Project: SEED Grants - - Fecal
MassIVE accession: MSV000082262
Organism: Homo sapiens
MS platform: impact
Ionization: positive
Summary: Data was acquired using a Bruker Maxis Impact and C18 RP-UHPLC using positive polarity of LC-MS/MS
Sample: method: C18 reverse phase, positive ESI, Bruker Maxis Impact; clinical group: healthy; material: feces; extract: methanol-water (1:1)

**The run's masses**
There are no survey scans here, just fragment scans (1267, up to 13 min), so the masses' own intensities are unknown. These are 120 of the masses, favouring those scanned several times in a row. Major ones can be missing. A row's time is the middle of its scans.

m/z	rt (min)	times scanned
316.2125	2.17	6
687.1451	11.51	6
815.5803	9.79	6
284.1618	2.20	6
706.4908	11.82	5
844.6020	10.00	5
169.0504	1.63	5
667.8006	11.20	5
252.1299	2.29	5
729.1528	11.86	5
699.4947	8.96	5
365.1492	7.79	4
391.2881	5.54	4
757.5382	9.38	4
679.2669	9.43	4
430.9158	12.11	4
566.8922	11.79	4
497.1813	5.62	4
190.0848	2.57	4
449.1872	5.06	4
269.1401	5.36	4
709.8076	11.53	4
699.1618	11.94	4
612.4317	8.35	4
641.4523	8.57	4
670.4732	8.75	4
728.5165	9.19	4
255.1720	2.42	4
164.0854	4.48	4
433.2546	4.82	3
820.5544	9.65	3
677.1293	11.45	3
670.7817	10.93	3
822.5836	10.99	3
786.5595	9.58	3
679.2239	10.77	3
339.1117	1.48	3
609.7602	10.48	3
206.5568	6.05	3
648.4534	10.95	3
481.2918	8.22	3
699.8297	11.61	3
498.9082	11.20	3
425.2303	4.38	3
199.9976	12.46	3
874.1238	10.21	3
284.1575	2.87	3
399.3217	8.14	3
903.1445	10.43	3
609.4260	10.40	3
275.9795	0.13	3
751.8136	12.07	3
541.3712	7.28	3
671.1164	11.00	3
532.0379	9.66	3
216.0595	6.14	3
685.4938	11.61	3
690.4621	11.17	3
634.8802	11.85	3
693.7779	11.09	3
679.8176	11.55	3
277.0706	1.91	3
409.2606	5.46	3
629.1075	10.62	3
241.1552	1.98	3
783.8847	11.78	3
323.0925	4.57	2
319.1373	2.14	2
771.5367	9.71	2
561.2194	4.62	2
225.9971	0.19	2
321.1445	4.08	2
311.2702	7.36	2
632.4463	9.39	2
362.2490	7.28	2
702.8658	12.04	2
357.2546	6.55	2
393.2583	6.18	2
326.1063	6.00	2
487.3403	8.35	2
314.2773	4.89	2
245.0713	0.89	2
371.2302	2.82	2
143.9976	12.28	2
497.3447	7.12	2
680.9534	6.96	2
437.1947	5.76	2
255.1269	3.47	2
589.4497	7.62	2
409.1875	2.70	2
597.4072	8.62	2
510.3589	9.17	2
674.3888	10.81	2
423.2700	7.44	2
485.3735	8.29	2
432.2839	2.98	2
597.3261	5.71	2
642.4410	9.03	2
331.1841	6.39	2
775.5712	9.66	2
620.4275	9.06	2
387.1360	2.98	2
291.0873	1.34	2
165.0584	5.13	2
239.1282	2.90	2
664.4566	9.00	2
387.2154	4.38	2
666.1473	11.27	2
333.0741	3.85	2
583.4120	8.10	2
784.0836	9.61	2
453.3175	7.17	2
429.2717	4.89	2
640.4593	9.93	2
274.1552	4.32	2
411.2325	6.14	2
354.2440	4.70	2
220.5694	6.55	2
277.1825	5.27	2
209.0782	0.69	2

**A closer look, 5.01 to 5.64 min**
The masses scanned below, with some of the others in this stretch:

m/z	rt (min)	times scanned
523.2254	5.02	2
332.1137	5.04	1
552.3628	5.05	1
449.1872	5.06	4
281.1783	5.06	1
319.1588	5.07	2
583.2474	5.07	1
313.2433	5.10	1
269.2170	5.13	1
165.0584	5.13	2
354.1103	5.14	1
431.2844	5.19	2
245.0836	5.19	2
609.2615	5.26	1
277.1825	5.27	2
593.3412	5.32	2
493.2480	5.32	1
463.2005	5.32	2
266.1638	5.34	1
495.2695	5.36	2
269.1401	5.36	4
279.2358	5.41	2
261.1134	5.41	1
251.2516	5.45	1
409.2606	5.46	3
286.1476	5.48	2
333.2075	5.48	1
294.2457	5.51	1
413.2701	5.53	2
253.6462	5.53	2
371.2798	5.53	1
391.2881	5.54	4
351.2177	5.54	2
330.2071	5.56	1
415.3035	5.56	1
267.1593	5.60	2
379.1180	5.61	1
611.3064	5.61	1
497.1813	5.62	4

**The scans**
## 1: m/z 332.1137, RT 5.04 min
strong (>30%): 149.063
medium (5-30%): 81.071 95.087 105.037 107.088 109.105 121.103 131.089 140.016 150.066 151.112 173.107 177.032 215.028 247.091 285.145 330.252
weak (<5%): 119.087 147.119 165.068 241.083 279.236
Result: Small ions: 121.103 C9H13+, 95.087 C7H11+, 81.071 C6H9+. No formula scored well. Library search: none.

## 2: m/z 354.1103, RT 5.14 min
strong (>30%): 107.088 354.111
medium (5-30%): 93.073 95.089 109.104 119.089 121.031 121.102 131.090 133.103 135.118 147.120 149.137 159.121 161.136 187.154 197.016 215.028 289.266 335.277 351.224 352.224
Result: Small ions: 135.118 C10H15+, 121.102 C9H13+. Formula candidates: C16H21FN3OS2+ 0.21. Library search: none.

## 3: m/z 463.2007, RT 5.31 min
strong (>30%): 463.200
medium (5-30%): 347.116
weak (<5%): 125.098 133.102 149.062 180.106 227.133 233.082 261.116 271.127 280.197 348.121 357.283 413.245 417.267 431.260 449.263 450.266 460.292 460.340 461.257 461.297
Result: Best ion formula, uncertain: C22H32NaO9+. A better scan would help confirm this.

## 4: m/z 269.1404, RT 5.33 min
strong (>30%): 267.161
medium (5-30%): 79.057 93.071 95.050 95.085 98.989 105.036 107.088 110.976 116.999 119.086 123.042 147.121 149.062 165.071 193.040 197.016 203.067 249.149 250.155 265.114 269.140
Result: Best ion formula, uncertain: C14H21O5+. A better scan would help confirm this. Much of the strong signal is not assigned to this ion.

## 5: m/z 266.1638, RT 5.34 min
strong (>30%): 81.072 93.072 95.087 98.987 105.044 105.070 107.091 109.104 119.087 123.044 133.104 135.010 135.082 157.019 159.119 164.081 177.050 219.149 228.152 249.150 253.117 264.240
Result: Small ions: 95.087 C7H11+, 93.072 C7H9+, 81.072 C6H9+. No formula scored well. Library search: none.

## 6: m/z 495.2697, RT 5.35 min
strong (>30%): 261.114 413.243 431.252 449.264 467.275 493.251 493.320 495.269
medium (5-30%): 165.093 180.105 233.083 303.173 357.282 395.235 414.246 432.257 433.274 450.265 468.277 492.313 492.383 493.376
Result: Precursor loses CO to 467.275, CH2O2 to 449.264, CH2O2 + H2O to 431.252. Formula candidates: C30H40O4P+ 0.61. The first would be C30H39O4P as [M+H]+. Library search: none.

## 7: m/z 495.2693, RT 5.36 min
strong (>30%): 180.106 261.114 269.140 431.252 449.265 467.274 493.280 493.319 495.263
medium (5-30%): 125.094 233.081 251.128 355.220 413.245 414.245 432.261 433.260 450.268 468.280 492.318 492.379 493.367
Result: Precursor loses CO to 467.274, CH2O2 to 449.265, CH2O2 + H2O to 431.252. No formula scored well. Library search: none.

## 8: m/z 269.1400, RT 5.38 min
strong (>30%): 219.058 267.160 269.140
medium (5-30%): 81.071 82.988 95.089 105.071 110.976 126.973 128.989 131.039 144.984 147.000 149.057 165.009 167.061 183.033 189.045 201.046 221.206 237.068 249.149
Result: Best ion formula, uncertain: C14H21O5+. A better scan would help confirm this. Much of the strong signal is not assigned to this ion.

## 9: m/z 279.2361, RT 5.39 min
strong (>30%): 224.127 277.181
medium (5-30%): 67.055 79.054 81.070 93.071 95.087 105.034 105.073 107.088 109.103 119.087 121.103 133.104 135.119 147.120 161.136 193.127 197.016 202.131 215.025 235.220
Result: Small ions: 135.119 C10H15+, 121.103 C9H13+, 109.103 C8H13+, 95.087 C7H11+, 93.071 C7H9+, 67.055 C5H7+. No formula scored well. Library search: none.

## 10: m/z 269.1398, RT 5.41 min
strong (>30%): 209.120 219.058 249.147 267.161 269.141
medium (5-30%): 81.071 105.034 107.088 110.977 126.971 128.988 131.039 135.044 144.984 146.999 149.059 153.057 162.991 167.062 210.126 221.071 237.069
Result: Best ion formula, uncertain: C14H21O5+. A better scan would help confirm this. Much of the strong signal is not assigned to this ion.

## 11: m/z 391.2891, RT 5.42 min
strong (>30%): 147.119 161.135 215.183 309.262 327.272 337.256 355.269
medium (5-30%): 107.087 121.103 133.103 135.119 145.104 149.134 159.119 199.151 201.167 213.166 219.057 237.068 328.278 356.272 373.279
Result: Composition C24H39O4+; not identified further. A better scan would help confirm this.

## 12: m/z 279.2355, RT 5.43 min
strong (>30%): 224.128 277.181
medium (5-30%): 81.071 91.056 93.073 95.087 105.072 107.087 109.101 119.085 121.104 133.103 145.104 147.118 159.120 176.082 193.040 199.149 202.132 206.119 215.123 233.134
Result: Composition C18H31O2+; not identified further. A better scan would help confirm this. Much of the strong signal is not assigned to this ion.

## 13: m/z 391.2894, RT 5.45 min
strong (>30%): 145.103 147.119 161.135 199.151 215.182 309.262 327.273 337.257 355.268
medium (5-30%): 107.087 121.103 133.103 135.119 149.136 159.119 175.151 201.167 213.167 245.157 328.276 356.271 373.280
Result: Best ion formula, uncertain: C24H39O4+. A better scan would help confirm this.

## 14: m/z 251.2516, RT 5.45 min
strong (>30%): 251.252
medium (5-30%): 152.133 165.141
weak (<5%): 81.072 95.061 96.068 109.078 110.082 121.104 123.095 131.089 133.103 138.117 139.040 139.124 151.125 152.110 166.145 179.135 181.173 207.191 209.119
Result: Small ions: 165.141 C10H17N2+, 151.125 C9H15N2+, 139.124 C8H15N2+, 95.061 C5H7N2+, 81.072 C6H9+. No formula scored well. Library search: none.

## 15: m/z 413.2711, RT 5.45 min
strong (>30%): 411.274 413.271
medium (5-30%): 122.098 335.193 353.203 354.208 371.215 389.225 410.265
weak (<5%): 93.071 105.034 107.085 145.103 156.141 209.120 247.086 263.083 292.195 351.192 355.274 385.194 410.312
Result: Best ion formula, uncertain: C24H38NaO4+. A better scan would help confirm this. Much of the strong signal is not assigned to this ion.

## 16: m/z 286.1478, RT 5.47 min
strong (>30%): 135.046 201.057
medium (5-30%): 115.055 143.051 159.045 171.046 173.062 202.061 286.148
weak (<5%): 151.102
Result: Best ion formula, uncertain: C17H20NO3+. A better scan would help confirm this.

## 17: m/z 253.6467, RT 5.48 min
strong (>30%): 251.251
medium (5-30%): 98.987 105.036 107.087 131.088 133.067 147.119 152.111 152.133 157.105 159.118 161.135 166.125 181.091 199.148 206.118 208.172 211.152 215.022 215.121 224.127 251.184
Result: No formula scored well. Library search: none.

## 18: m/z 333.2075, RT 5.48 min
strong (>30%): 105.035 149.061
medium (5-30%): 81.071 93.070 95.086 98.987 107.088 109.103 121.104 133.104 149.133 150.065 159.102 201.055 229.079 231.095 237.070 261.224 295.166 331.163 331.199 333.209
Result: Best ion formula, uncertain: C20H29O4+.
Fragment ions: 81.071: C6H9+ | 93.070: C7H9+ | 95.086: C7H11+ | 105.035: C7H5O+ | 107.088: C8H11+ | 109.103: C8H13+ | 149.061: C9H9O2+ | 149.133: C11H17+ | 159.102: C8H15O3+ | 261.224: C18H29O+ (C2O3 lost) | 333.209: C20H29O4+ (precursor)

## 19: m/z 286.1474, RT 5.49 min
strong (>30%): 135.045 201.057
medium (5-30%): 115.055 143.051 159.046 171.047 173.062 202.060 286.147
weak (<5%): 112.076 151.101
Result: Composition C17H20NO3+; not identified further. A better scan would help confirm this.

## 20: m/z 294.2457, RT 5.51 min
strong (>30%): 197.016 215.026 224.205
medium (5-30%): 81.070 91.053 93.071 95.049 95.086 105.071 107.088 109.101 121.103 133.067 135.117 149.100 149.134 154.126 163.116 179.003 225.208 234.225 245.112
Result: Best ion formula, uncertain: C18H32NO2+. A better scan would help confirm this. Much of the strong signal is not assigned to this ion.

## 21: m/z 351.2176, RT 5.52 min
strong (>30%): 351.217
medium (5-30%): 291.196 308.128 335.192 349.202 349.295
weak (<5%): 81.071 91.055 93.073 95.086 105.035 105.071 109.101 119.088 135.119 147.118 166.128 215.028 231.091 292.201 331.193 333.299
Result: Composition C20H31O5+; not identified further.

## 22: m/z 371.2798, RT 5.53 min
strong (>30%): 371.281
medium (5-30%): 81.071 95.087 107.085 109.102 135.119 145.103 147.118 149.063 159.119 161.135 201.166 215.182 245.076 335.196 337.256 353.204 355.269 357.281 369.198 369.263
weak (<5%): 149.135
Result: Small ions: 135.119 C10H15+, 109.102 C8H13+, 95.087 C7H11+, 81.071 C6H9+. No formula scored well. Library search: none.

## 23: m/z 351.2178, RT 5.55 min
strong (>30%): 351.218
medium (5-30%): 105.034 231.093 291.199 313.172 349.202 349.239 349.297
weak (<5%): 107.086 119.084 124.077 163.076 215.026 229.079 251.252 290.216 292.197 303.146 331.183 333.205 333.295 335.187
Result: Best ion formula, uncertain: C20H31O5+.

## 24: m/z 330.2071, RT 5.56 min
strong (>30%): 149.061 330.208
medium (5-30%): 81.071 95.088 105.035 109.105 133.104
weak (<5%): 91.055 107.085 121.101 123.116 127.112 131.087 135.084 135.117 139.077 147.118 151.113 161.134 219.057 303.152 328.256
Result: Composition C20H28NO3+; not identified further.
Fragment ions: 81.071: C6H9+ | 91.055: C7H7+ | 105.035: C7H5O+ | 107.085: C8H11+ | 121.101: C9H13+ | 123.116: C9H15+ | 127.112: C8H15O+ | 131.087: C10H11+ | 135.117: C10H15+ | 139.077: C8H11O2+ | 147.118: C11H15+ | 149.061: C9H9O2+ | 151.113: C10H15O+ | 161.134: C12H17+ | 330.208: C20H28NO3+ (precursor)

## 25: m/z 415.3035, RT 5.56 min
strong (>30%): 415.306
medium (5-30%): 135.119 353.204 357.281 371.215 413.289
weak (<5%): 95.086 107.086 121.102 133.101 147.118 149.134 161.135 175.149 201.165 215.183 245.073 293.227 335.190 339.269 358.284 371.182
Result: Small ions: 149.134 C11H17+, 135.119 C10H15+, 121.102 C9H13+, 107.086 C8H11+. No formula scored well. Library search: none.

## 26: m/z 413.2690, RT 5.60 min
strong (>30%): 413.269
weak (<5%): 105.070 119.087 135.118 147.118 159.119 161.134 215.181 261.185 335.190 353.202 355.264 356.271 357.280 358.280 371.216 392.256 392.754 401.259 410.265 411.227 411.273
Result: Best ion formula, uncertain: C24H38NaO4+. A better scan would help confirm this.
Fragment ions: 105.070: C8H9+ | 119.087: C9H11+ | 135.118: C10H15+ | 147.118: C11H15+ | 161.134: C12H17+ | 215.181: C16H23+ | 371.216: C21H32NaO4+ (C3H6 lost) | 413.269: C24H38NaO4+ (precursor)
Possible structures for C24H38O4 [M+Na]+ (probability): 21% 3a,7k-chenodeoxy-cholic-acid, CC(CCC(=O)O)C1CCC2C3C(=O)CC4CC(O)CCC4(C)C3CCC12C | 7% 12-Ketolithocholic acid, CC(CCC(=O)O)C1CCC2C3CCC4CC(O)CCC4(C)C3CC(=O)C12C | 72% not listed

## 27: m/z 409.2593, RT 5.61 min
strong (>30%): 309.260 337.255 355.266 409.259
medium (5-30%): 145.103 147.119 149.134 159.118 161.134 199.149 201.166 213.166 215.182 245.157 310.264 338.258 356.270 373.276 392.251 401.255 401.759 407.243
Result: Small ions: 149.134 C11H17+. No formula scored well. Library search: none.

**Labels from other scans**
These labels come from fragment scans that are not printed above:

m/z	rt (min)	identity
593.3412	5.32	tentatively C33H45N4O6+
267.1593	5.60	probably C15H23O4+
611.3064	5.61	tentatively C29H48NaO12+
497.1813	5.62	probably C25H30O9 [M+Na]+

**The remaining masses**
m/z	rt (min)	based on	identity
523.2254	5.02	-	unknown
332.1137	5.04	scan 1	unknown
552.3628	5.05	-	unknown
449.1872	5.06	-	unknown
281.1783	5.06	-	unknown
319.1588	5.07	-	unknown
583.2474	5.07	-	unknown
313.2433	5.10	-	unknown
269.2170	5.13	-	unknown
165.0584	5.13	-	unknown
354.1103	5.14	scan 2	unknown
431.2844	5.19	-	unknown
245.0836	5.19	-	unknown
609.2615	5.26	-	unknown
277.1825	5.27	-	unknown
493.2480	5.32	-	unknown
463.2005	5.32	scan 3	tentatively C22H32NaO9+
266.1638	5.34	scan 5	unknown
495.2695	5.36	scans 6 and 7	unknown
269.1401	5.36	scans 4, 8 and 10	tentatively C14H21O5+ (the spectrum may be mixed)
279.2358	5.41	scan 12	probably C18H31O2+ (the spectrum may be mixed)
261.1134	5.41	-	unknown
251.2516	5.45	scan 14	unknown
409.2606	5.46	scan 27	unknown
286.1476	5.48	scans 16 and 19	tentatively C17H20NO3+
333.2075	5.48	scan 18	tentatively C20H29O4+
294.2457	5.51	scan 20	tentatively C18H32NO2+ (the spectrum may be mixed)
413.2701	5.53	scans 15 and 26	tentatively C24H38NaO4+ (the spectrum may be mixed)
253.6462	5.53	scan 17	unknown
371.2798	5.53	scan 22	unknown
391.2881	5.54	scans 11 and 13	probably C24H39O4+
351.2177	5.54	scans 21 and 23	probably C20H31O5+
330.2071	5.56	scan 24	C20H28NO3+
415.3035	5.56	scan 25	unknown
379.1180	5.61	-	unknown